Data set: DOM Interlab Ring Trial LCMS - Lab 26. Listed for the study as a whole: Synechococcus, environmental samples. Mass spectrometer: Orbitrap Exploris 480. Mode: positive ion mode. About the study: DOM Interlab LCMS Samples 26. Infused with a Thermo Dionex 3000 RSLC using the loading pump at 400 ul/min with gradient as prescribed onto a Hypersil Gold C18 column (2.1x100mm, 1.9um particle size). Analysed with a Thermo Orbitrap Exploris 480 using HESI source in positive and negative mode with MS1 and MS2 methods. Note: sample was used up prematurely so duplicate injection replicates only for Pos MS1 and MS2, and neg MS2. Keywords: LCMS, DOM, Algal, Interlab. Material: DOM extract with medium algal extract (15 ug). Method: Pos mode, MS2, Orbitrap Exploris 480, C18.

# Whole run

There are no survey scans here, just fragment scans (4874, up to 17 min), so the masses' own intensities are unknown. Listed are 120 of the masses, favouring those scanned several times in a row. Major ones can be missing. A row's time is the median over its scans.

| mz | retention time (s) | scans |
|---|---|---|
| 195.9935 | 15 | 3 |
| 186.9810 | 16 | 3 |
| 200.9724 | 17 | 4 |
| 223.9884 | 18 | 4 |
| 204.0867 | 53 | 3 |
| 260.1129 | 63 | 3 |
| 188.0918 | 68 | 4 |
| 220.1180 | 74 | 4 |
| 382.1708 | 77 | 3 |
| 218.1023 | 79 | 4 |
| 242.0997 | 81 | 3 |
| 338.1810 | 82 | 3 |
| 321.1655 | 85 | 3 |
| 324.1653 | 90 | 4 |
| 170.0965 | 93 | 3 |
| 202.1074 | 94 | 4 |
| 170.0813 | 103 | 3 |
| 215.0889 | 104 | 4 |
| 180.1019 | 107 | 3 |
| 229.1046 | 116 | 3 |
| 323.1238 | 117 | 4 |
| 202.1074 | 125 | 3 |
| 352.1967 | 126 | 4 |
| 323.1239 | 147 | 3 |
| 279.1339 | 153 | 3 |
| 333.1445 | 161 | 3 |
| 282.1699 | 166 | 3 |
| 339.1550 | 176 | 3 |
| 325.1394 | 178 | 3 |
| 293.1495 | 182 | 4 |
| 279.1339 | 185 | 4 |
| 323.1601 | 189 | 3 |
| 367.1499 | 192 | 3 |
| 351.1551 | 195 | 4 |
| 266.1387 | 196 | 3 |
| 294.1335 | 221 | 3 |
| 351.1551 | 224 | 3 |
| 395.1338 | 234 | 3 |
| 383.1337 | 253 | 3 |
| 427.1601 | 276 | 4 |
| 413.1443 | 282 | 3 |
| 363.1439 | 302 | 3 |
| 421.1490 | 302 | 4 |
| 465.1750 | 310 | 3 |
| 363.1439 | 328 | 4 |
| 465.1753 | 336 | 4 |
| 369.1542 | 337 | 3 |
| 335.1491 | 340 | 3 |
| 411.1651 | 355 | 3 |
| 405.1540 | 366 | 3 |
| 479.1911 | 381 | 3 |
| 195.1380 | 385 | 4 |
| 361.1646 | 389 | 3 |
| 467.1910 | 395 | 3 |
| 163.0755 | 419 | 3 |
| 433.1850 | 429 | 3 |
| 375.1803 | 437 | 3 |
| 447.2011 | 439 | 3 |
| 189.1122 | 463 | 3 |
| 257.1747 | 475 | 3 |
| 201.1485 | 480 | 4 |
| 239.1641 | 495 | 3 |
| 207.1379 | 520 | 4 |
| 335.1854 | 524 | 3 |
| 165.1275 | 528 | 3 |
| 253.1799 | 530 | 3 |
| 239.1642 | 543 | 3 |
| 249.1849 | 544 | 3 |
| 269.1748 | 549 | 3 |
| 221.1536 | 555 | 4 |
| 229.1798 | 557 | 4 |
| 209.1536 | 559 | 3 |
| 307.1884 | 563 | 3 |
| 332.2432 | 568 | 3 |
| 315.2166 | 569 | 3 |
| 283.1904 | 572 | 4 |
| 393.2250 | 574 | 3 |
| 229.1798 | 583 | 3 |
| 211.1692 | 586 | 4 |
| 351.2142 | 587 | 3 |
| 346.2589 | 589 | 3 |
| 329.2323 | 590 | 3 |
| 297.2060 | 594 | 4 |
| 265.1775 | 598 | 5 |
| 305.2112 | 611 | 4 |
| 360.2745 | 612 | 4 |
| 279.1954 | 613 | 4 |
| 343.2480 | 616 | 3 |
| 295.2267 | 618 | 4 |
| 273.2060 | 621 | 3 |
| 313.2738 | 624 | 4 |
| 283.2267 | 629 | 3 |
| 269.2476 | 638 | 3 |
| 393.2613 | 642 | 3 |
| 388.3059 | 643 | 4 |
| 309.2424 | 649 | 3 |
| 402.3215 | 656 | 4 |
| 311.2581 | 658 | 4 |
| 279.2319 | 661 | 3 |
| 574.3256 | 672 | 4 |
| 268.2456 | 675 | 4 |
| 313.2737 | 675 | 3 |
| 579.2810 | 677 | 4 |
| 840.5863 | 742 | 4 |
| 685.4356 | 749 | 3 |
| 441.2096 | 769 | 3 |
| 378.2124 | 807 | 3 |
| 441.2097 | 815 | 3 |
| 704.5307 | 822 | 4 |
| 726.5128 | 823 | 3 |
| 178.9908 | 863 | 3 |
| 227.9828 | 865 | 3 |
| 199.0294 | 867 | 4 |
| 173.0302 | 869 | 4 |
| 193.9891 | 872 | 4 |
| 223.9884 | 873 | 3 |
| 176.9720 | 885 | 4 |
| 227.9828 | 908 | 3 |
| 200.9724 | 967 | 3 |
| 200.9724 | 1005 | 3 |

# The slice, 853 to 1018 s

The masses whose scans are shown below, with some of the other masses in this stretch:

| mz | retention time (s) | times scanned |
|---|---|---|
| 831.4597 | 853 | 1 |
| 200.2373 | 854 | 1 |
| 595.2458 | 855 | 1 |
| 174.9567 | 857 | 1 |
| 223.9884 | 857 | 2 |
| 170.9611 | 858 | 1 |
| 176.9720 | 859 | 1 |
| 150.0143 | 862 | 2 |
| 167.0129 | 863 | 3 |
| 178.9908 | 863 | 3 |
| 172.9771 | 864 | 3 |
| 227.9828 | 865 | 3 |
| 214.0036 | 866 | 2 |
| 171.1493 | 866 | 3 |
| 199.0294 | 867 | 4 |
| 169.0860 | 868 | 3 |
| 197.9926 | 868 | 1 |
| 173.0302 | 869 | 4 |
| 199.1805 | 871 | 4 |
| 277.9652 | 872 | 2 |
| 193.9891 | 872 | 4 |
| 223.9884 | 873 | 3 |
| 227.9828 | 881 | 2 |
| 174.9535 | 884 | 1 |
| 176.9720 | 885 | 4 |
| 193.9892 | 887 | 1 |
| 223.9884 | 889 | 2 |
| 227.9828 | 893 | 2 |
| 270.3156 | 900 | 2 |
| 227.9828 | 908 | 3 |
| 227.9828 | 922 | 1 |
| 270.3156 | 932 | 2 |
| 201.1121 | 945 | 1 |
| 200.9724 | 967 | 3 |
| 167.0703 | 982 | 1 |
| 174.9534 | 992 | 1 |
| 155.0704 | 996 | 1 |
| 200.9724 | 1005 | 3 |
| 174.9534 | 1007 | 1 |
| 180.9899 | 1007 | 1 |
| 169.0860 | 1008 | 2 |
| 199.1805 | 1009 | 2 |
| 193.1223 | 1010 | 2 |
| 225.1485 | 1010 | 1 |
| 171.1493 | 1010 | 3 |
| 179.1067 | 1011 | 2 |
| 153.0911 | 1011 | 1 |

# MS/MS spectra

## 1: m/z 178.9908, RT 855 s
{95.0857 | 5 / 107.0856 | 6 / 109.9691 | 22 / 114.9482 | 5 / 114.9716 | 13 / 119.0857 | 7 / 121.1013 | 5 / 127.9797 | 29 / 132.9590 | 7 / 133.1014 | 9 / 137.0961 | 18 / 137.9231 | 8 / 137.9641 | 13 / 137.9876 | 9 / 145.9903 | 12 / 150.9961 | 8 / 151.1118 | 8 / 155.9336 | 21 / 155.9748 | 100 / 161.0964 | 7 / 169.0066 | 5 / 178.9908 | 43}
No confident match or formula.

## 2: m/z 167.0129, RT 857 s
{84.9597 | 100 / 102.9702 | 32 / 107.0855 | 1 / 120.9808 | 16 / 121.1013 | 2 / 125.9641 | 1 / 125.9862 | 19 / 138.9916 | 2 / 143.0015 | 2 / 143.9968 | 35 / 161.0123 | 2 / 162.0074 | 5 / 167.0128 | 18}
Reads as inorganic or metal-containing ion.

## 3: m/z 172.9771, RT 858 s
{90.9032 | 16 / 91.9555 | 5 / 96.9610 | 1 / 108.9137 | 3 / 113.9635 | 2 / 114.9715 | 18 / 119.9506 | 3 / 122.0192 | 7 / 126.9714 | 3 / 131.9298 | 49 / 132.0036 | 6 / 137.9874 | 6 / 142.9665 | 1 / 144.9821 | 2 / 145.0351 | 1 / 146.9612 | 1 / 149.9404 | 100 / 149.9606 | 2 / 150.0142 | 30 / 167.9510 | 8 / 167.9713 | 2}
Reads as inorganic or metal-containing ion.

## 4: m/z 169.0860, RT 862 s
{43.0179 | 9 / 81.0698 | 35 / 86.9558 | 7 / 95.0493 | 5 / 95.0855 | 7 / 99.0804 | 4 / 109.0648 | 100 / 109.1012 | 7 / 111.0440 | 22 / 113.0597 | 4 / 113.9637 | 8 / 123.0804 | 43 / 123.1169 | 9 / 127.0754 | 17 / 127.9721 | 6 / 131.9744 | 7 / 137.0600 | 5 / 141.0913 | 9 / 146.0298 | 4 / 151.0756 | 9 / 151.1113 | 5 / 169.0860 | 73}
Likely formula C9H12O3 ([M+H]+, ion C9H13O3+).
Peaks:
- 43.0179 C2H3O+ (loss of C7H10O2)
- 81.0698 C6H9+ (loss of C3H4O3)
- 95.0493 C6H7O+ (loss of C3H6O2)
- 95.0855 C7H11+ (loss of C2H2O3)
- 99.0804 C6H11O+ (loss of C3H2O2)
- 109.0648 C7H9O+ (loss of C2H4O2)
- 111.0440 C6H7O2+ (loss of C3H6O)
- 123.0804 C8H11O+ (loss of CH2O2)
- 127.0754 C7H11O2+ (loss of C2H2O)
- 137.0600 C8H9O2+ (loss of CH4O)
- 141.0913 C8H13O2+ (loss of CO)
- 151.0756 C9H11O2+ (loss of H2O)
- 169.0860 C9H13O3+ (precursor)
Chance of each structure for C9H12O3 [M+H]+:
- 3-methyl-2-(3-oxobutyl)-2H-furan-5-one, CC(=O)CCC1OC(=O)C=C1C: 27%
- 3,5-dimethyl-5-(2-oxopropyl)furan-2-one, CC(=O)CC1(C)C=C(C)C(=O)O1: 14%
- CC(=O)CCC1=C(C)COC1=O (in silico): 5%
- something else: 54%

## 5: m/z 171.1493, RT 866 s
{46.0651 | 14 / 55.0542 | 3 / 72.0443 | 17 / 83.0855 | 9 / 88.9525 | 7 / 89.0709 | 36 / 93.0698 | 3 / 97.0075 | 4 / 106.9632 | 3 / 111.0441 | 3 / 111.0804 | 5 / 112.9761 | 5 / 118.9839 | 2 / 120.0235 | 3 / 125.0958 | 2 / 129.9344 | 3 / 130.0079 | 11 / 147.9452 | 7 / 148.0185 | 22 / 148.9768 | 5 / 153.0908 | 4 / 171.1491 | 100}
Likely formula C9H18N2O ([M+H]+, ion C9H19N2O+).
Peaks:
- 46.0651 C2H8N+ (loss of C7H11NO)
- 55.0542 C4H7+ (loss of C5H12N2O)
- 72.0443 C3H6NO+ (loss of C6H13N)
- 83.0855 C6H11+ (loss of C3H8N2O)
- 89.0709 C3H9N2O+ (loss of C6H10)
- 93.0698 C7H9+
- 111.0804 C7H11O+ (loss of C2H8N2)
- 125.0958 C8H13O+ (loss of CH6N2)
- 171.1491 C9H19N2O+ (precursor)
Chance of each structure for C9H18N2O [M+H]+:
- 3-Cyclohexyl-1,1-dimethylurea, CN(C)C(=O)NC1CCCCC1: 44%
- something else: 56%

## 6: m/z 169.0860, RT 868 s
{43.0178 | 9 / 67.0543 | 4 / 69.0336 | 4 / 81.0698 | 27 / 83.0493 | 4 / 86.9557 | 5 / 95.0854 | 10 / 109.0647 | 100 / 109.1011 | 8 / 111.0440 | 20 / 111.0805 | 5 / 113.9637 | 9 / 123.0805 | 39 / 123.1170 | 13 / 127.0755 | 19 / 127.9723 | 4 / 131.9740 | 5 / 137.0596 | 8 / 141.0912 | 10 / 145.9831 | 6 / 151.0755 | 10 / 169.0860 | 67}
Likely formula C9H12O3 ([M+H]+, ion C9H13O3+).
Peaks:
- 43.0178 C2H3O+ (loss of C7H10O2)
- 81.0698 C6H9+ (loss of C3H4O3)
- 83.0493 C5H7O+ (loss of C4H6O2)
- 95.0854 C7H11+ (loss of C2H2O3)
- 109.0647 C7H9O+ (loss of C2H4O2)
- 111.0440 C6H7O2+ (loss of C3H6O)
- 111.0805 C7H11O+ (loss of C2H2O2)
- 123.0805 C8H11O+ (loss of CH2O2)
- 127.0755 C7H11O2+ (loss of C2H2O)
- 137.0596 C8H9O2+ (loss of CH4O)
- 141.0912 C8H13O2+ (loss of CO)
- 151.0755 C9H11O2+ (loss of H2O)
- 169.0860 C9H13O3+ (precursor)
Chance of each structure for C9H12O3 [M+H]+:
- 3-methyl-2-(3-oxobutyl)-2H-furan-5-one, CC(=O)CCC1OC(=O)C=C1C: 27%
- 3,5-dimethyl-5-(2-oxopropyl)furan-2-one, CC(=O)CC1(C)C=C(C)C(=O)O1: 14%
- CC(=O)CCC1=C(C)COC1=O (in silico): 5%
- something else: 54%

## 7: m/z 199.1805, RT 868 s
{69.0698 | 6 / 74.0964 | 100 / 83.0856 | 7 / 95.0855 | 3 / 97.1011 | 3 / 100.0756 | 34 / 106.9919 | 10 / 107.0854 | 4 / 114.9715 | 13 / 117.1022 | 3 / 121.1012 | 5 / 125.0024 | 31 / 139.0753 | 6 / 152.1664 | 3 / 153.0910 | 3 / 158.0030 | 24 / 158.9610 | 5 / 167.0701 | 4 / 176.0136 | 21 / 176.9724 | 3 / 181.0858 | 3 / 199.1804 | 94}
Likely formula C11H22N2O ([M+H]+, ion C11H23N2O+). Likely class: Organic carbonic acids and derivatives.
Peaks:
- 69.0698 C5H9+ (loss of C6H14N2O)
- 74.0964 C4H12N+ (loss of C7H11NO)
- 83.0856 C6H11+ (loss of C5H12N2O)
- 100.0756 C5H10NO+ (loss of C6H13N)
- 107.0854 C8H11+
- 121.1012 C9H13+
- 199.1804 C11H23N2O+ (precursor)
Chance of each structure for C11H22N2O [M+H]+:
- 3-cyclohexyl-1,1-diethylurea, CCN(CC)C(=O)NC1CCCCC1: 31%
- something else: 69%

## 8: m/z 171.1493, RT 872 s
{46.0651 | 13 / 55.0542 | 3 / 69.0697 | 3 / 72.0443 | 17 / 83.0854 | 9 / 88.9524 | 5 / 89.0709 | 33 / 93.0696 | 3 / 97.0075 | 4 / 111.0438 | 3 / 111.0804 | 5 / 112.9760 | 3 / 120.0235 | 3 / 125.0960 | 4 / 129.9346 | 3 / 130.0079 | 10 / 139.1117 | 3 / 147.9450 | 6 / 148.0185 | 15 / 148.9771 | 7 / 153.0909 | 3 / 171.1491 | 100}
Likely formula C9H18N2O ([M+H]+, ion C9H19N2O+).
Peaks:
- 46.0651 C2H8N+ (loss of C7H11NO)
- 55.0542 C4H7+ (loss of C5H12N2O)
- 69.0697 C5H9+ (loss of C4H10N2O)
- 72.0443 C3H6NO+ (loss of C6H13N)
- 83.0854 C6H11+ (loss of C3H8N2O)
- 89.0709 C3H9N2O+ (loss of C6H10)
- 93.0696 C7H9+
- 111.0804 C7H11O+ (loss of C2H8N2)
- 125.0960 C8H13O+ (loss of CH6N2)
- 171.1491 C9H19N2O+ (precursor)
Chance of each structure for C9H18N2O [M+H]+:
- 3-Cyclohexyl-1,1-dimethylurea, CN(C)C(=O)NC1CCCCC1: 44%
- something else: 56%

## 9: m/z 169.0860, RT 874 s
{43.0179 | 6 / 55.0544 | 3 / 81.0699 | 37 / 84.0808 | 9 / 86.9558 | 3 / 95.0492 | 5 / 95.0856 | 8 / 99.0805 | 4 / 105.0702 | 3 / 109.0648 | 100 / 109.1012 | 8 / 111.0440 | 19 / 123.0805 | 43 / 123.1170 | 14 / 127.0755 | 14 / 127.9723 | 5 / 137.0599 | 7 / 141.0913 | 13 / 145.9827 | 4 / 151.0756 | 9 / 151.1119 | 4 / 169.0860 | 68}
Likely formula C9H12O3 ([M+H]+, ion C9H13O3+).
Peaks:
- 43.0179 C2H3O+ (loss of C7H10O2)
- 81.0699 C6H9+ (loss of C3H4O3)
- 95.0492 C6H7O+ (loss of C3H6O2)
- 95.0856 C7H11+ (loss of C2H2O3)
- 109.0648 C7H9O+ (loss of C2H4O2)
- 111.0440 C6H7O2+ (loss of C3H6O)
- 123.0805 C8H11O+ (loss of CH2O2)
- 127.0755 C7H11O2+ (loss of C2H2O)
- 137.0599 C8H9O2+ (loss of CH4O)
- 141.0913 C8H13O2+ (loss of CO)
- 151.0756 C9H11O2+ (loss of H2O)
- 169.0860 C9H13O3+ (precursor)
Chance of each structure for C9H12O3 [M+H]+:
- 3-methyl-2-(3-oxobutyl)-2H-furan-5-one, CC(=O)CCC1OC(=O)C=C1C: 27%
- 3,5-dimethyl-5-(2-oxopropyl)furan-2-one, CC(=O)CC1(C)C=C(C)C(=O)O1: 14%
- CC(=O)CCC1=C(C)COC1=O (in silico): 5%
- something else: 54%

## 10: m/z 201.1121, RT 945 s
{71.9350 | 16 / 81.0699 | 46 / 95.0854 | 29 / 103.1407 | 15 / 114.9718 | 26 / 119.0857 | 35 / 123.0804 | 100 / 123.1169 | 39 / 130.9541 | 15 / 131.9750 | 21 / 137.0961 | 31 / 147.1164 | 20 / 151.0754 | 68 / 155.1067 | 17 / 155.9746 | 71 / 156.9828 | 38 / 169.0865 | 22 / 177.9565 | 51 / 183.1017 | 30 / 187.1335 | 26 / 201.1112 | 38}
Likely formula C10H16O4 ([M+H]+, ion C10H17O4+).
Peaks:
- 81.0699 C6H9+ (loss of C4H8O4)
- 95.0854 C7H11+ (loss of C3H6O4)
- 119.0857 C9H11+
- 123.0804 C8H11O+ (loss of C2H6O3)
- 123.1169 C9H15+ (loss of CH2O4)
- 137.0961 C9H13O+ (loss of CH2O2 + H2O)
- 151.0754 C9H11O2+
- 155.1067 C9H15O2+ (loss of CH2O2)
- 169.0865 C9H13O3+ (loss of CH4O)
- 183.1017 C10H15O3+ (loss of H2O)
- 201.1112 C10H17O4+ (precursor)

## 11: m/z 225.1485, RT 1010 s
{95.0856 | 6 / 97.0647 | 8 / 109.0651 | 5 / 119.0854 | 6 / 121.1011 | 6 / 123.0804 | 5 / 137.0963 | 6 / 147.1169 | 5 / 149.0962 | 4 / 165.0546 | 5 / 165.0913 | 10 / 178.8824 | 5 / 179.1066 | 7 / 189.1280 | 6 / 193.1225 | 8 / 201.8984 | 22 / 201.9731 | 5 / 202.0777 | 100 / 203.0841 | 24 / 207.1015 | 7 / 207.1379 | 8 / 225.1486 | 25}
Likely formula C13H20O3 ([M+H]+, ion C13H21O3+). Much of the strong signal is not assigned to this ion.

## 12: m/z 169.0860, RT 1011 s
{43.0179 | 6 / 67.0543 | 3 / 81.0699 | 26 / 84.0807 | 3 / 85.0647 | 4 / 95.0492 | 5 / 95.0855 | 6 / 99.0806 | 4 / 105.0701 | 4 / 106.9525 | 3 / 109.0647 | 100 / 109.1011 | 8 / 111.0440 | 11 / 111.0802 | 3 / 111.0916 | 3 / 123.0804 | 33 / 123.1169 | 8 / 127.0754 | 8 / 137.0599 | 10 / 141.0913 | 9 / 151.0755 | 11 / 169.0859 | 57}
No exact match. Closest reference: Vanylglycol, COc1cc(C(O)CO)ccc1O ([M+H-H2O]+ 167.0703), shifted by +2.0157 (+H2). (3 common, 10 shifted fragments) Ion formula C9H13O3+. The formula is firmer than the structure.
Peaks:
- 81.0699 C6H9+ (loss of C3H4O3)
- 95.0492 C6H7O+ (loss of C3H6O2)
- 95.0855 C7H11+ (loss of C2H2O3)
- 99.0806 C6H11O+ (loss of C3H2O2)
- 109.0647 C7H9O+ (loss of C2H4O2)
- 111.0440 C6H7O2+ (loss of C3H6O)
- 111.0802 C7H11O+ (loss of C2H2O2)
- 123.0804 C8H11O+ (loss of CH2O2)
- 127.0754 C7H11O2+ (loss of C2H2O)
- 137.0599 C8H9O2+ (loss of CH4O)
- 141.0913 C8H13O2+ (loss of CO)
- 151.0755 C9H11O2+ (loss of H2O)
- 169.0859 C9H13O3+ (precursor)

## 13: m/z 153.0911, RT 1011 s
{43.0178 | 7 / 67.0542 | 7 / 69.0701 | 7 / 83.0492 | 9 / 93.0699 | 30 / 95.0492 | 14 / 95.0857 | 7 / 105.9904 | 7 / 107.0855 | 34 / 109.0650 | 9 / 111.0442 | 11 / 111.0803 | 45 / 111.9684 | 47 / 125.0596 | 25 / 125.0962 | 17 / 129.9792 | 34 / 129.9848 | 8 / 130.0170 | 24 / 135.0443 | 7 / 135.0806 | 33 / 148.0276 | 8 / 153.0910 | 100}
Ion formula C9H13O2+; adduct and structure open.
Peaks:
- 43.0178 C2H3O+ (loss of C7H10O)
- 67.0542 C5H7+ (loss of C4H6O2)
- 69.0701 C5H9+ (loss of C4H4O2)
- 83.0492 C5H7O+ (loss of C4H6O)
- 93.0699 C7H9+ (loss of C2H4O2)
- 95.0492 C6H7O+ (loss of C3H6O)
- 95.0857 C7H11+ (loss of C2H2O2)
- 107.0855 C8H11+ (loss of CH2O2)
- 109.0650 C7H9O+ (loss of C2H4O)
- 111.0442 C6H7O2+ (loss of C3H6)
- 111.0803 C7H11O+ (loss of C2H2O)
- 125.0596 C7H9O2+ (loss of C2H4)
- 125.0962 C8H13O+ (loss of CO)
- 135.0806 C9H11O+ (loss of H2O)
- 153.0910 C9H13O2+ (precursor)

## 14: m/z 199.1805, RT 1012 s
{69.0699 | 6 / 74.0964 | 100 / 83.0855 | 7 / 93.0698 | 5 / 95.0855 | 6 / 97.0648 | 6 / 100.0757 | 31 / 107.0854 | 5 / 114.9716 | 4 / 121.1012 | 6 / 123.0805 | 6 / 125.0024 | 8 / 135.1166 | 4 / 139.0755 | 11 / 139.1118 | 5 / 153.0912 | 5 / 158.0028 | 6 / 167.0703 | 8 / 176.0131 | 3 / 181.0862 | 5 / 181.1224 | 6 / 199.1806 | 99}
Likely formula C11H22N2O ([M+H]+, ion C11H23N2O+). Likely class: Organic carbonic acids and derivatives.
Peaks:
- 69.0699 C5H9+ (loss of C6H14N2O)
- 74.0964 C4H12N+ (loss of C7H11NO)
- 83.0855 C6H11+ (loss of C5H12N2O)
- 93.0698 C7H9+
- 95.0855 C7H11+ (loss of C4H12N2O)
- 97.0648 C6H9O+ (loss of C5H14N2)
- 100.0757 C5H10NO+ (loss of C6H13N)
- 107.0854 C8H11+
- 121.1012 C9H13+
- 139.1118 C9H15O+ (loss of C2H8N2)
- 199.1806 C11H23N2O+ (precursor)
Chance of each structure for C11H22N2O [M+H]+:
- 3-cyclohexyl-1,1-diethylurea, CCN(CC)C(=O)NC1CCCCC1: 24%
- 3-(cyclopentylmethyl)-1,1-diethylurea, CCN(CC)C(=O)NCC1CCCC1: 6%
- something else: 70%

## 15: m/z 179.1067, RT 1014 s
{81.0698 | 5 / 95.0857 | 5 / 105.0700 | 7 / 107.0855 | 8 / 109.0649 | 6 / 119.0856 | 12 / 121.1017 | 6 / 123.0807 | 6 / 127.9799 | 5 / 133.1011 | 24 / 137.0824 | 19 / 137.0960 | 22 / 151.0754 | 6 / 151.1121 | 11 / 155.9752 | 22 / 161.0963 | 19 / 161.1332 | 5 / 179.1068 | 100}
Ion formula C11H15O2+; adduct and structure open.
Peaks:
- 81.0698 C6H9+ (loss of C5H6O2)
- 95.0857 C7H11+ (loss of C4H4O2)
- 105.0700 C8H9+ (loss of C3H6O2)
- 107.0855 C8H11+ (loss of C3H4O2)
- 109.0649 C7H9O+ (loss of C4H6O)
- 119.0856 C9H11+ (loss of C2H4O2)
- 121.1017 C9H13+ (loss of C2H2O2)
- 123.0807 C8H11O+ (loss of C3H4O)
- 133.1011 C10H13+ (loss of CH2O2)
- 137.0960 C9H13O+ (loss of C2H2O)
- 151.0754 C9H11O2+ (loss of C2H4)
- 151.1121 C10H15O+ (loss of CO)
- 161.0963 C11H13O+ (loss of H2O)
- 179.1068 C11H15O2+ (precursor)

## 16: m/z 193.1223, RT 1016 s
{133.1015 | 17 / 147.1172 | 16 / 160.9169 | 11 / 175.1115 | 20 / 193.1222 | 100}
Likely formula C12H16O2 ([M+H]+, ion C12H17O2+).
Peaks:
- 133.1015 C10H13+ (loss of C2H4O2)
- 147.1172 C11H15+ (loss of CH2O2)
- 175.1115 C12H15O+ (loss of H2O)
- 193.1222 C12H17O2+ (precursor)
Chance of each structure for C12H16O2 [M+H]+:
- 5,8a-dimethyl-3,4,7,8-tetrahydro-2H-naphthalene-1,6-dione, CC1=C2CCCC(=O)C2(C)CCC1=O: 13%
- O=C1CC2CCCC(=O)C23CCCC13: 5%
- 2,6-dimethyl-4-oxatricyclo[5.2.2.02,6]undec-8-en-3-one, CC12COC(=O)C1(C)C1C=CC2CC1: 4%
- something else: 78%

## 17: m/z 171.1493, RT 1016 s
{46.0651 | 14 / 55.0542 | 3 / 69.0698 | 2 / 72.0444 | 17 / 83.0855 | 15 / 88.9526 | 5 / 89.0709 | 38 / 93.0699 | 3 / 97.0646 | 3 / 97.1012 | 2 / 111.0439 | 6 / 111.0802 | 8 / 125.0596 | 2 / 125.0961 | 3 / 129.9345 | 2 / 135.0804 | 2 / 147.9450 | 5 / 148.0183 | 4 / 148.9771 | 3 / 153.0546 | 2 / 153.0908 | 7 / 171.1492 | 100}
Likely formula C9H18N2O ([M+H]+, ion C9H19N2O+).
Peaks:
- 46.0651 C2H8N+ (loss of C7H11NO)
- 55.0542 C4H7+ (loss of C5H12N2O)
- 69.0698 C5H9+ (loss of C4H10N2O)
- 72.0444 C3H6NO+ (loss of C6H13N)
- 83.0855 C6H11+ (loss of C3H8N2O)
- 89.0709 C3H9N2O+ (loss of C6H10)
- 93.0699 C7H9+
- 97.0646 C6H9O+ (loss of C3H10N2)
- 97.1012 C7H13+ (loss of C2H6N2O)
- 111.0802 C7H11O+ (loss of C2H8N2)
- 125.0961 C8H13O+ (loss of CH6N2)
- 171.1492 C9H19N2O+ (precursor)
Chance of each structure for C9H18N2O [M+H]+:
- 3-Cyclohexyl-1,1-dimethylurea, CN(C)C(=O)NC1CCCCC1: 45%
- something else: 55%

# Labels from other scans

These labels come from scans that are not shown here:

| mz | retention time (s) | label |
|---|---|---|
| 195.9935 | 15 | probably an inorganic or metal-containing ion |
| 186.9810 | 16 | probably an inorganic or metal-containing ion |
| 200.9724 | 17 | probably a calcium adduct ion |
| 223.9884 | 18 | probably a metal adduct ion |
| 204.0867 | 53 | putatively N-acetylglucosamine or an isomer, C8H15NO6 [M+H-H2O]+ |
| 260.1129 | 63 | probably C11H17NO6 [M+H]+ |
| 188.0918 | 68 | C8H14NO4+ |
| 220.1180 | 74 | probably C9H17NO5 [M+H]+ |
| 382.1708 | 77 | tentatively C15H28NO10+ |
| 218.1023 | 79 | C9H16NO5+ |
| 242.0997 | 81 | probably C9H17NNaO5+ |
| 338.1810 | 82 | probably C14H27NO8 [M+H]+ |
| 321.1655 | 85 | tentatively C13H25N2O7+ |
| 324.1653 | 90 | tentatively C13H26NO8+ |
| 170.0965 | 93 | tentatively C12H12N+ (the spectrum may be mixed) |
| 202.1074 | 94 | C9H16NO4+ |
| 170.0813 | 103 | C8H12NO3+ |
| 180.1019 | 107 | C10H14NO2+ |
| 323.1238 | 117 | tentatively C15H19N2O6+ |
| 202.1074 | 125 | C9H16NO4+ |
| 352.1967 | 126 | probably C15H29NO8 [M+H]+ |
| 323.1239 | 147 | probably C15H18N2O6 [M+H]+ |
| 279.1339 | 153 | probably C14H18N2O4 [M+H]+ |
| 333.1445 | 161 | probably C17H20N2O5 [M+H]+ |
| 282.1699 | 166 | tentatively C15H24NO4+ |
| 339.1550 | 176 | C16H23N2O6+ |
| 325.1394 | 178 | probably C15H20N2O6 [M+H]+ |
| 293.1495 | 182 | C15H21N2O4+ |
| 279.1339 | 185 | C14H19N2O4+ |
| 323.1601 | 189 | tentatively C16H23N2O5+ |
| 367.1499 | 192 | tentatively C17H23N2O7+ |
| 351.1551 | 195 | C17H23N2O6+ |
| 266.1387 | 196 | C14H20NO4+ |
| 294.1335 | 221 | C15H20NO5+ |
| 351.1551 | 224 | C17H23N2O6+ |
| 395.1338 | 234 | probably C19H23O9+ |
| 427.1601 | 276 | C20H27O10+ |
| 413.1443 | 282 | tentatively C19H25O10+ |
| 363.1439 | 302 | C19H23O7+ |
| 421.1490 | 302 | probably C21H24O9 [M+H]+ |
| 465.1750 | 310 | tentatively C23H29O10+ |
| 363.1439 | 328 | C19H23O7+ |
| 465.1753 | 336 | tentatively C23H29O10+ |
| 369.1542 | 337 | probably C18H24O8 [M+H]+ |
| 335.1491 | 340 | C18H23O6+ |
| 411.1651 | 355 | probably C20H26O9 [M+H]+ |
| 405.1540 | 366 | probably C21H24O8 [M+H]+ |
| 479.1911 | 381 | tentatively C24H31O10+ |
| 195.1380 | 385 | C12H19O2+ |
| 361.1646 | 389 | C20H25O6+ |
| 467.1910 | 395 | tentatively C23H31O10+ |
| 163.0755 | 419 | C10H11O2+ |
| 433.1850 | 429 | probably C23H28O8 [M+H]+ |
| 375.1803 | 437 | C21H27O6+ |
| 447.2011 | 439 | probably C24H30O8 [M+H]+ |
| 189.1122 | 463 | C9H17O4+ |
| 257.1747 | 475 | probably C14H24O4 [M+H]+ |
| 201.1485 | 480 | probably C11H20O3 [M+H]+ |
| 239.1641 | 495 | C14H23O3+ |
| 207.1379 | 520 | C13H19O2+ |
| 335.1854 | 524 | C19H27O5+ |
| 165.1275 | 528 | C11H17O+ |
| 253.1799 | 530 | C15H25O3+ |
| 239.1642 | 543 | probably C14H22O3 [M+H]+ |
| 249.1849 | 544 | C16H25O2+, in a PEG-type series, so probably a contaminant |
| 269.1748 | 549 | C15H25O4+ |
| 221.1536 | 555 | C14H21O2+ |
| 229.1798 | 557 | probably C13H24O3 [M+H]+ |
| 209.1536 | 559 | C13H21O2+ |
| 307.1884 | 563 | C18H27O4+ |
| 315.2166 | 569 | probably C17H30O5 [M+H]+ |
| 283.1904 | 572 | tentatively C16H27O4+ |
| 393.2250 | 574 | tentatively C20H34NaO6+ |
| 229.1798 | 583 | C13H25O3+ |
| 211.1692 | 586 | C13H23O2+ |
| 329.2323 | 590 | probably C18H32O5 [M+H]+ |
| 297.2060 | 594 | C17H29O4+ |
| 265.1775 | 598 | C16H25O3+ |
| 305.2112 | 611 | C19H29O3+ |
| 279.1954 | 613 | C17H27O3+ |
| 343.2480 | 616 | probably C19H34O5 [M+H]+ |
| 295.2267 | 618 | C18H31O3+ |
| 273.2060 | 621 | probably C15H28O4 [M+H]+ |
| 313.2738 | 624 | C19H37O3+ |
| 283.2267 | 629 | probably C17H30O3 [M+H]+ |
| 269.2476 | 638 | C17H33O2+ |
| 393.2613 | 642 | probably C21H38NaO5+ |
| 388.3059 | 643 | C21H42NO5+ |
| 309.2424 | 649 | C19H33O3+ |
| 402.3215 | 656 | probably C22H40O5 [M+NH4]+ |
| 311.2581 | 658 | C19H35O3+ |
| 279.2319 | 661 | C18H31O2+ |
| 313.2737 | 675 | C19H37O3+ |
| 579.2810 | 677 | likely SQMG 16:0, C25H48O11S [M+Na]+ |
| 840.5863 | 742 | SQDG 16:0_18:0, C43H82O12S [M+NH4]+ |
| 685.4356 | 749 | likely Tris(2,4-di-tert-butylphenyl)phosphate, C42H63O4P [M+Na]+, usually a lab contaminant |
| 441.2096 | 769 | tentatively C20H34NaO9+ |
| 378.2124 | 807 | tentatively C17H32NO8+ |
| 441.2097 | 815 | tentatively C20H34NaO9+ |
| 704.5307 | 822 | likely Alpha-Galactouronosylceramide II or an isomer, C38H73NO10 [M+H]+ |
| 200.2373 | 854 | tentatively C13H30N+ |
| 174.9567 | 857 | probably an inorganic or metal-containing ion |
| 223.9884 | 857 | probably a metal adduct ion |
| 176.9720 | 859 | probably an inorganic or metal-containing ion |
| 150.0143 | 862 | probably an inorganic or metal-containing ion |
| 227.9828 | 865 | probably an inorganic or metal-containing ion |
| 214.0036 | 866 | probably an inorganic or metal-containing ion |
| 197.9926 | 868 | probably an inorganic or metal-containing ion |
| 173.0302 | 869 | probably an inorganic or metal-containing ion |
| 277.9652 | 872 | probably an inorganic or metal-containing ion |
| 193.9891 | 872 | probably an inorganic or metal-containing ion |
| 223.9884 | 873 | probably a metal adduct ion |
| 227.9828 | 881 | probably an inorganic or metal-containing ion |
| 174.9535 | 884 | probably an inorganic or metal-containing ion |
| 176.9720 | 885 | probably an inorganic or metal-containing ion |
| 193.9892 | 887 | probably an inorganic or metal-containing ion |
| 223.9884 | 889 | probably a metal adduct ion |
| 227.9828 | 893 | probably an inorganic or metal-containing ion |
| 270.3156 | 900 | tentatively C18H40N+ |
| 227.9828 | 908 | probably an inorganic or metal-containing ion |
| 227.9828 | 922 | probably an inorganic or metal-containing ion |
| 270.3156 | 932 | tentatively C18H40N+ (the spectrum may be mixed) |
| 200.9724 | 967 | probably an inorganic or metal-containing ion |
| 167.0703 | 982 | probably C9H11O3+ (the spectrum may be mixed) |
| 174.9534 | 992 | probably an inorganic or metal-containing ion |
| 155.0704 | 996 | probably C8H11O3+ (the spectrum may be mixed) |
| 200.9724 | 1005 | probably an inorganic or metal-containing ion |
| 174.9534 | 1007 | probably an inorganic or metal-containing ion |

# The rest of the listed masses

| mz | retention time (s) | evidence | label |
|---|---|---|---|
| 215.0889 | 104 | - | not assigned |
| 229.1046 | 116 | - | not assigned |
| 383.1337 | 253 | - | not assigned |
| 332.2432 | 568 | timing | probably [M+NH4]+ of the molecule that gives 315.2166 (C17H30O5) |
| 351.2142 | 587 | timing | probably [M+Na]+ of the molecule that gives 329.2323 (C18H32O5) |
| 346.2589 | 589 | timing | probably [M+NH4]+ of the molecule that gives 329.2323 (C18H32O5) |
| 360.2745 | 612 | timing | probably [M+NH4]+ of the molecule that gives 343.2480 (C19H34O5) |
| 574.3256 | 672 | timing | probably [M+NH4]+ of the molecule that gives 579.2810 (likely SQMG 16:0) |
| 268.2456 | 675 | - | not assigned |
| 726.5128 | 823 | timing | probably [M+Na]+ of the molecule that gives 704.5307 (likely Alpha-Galactouronosylceramide II or an isomer) |
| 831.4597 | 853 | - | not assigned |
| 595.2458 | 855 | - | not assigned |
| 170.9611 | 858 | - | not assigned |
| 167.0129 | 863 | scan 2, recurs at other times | probably an inorganic or metal-containing ion (perhaps background, or a peak's tail) |
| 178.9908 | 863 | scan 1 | not assigned |
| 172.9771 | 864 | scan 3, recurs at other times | probably an inorganic or metal-containing ion (perhaps background, or a peak's tail) |
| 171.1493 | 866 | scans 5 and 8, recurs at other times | probably C9H18N2O [M+H]+ (perhaps background, or a peak's tail) |
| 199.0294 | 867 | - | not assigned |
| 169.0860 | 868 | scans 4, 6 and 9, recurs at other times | probably C9H12O3 [M+H]+ (perhaps background, or a peak's tail) |
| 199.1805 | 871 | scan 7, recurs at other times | probably C11H22N2O [M+H]+ (perhaps background, or a peak's tail) |
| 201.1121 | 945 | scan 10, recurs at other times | probably C10H16O4 [M+H]+ (perhaps background, or a peak's tail) |
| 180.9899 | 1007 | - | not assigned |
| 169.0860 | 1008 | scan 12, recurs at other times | C9H13O3+ (perhaps background, or a peak's tail) |
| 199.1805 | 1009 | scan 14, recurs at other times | probably C11H22N2O [M+H]+ (perhaps background, or a peak's tail) |
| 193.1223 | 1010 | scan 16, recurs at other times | probably C12H16O2 [M+H]+ (perhaps background, or a peak's tail) |
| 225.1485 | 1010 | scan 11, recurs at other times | probably C13H20O3 [M+H]+ (the spectrum may be mixed) (perhaps background, or a peak's tail) |
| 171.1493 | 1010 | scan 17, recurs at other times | probably C9H18N2O [M+H]+ (perhaps background, or a peak's tail) |
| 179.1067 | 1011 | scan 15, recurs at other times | C11H15O2+ (perhaps background, or a peak's tail) |
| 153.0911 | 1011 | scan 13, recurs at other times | C9H13O2+ (perhaps background, or a peak's tail) |

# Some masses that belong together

- At 569 s, 2 masses probably come from one molecule, C17H30O5: 315.2166 [M+H]+ and 332.2432 [M+NH4]+.
- At 590 s, 3 masses probably come from one molecule, C18H32O5: 329.2323 [M+H]+, 351.2142 [M+Na]+ and 346.2589 [M+NH4]+.
- At 616 s, 2 masses probably come from one molecule, C19H34O5: 343.2480 [M+H]+ and 360.2745 [M+NH4]+.
- At 677 s, 2 masses probably come from one molecule, likely SQMG 16:0 (C25H48O11S): 579.2810 [M+Na]+ and 574.3256 [M+NH4]+.
- At 822 s, 2 masses probably come from one molecule, likely Alpha-Galactouronosylceramide II or an isomer (C38H73NO10): 704.5307 [M+H]+ and 726.5128 [M+Na]+.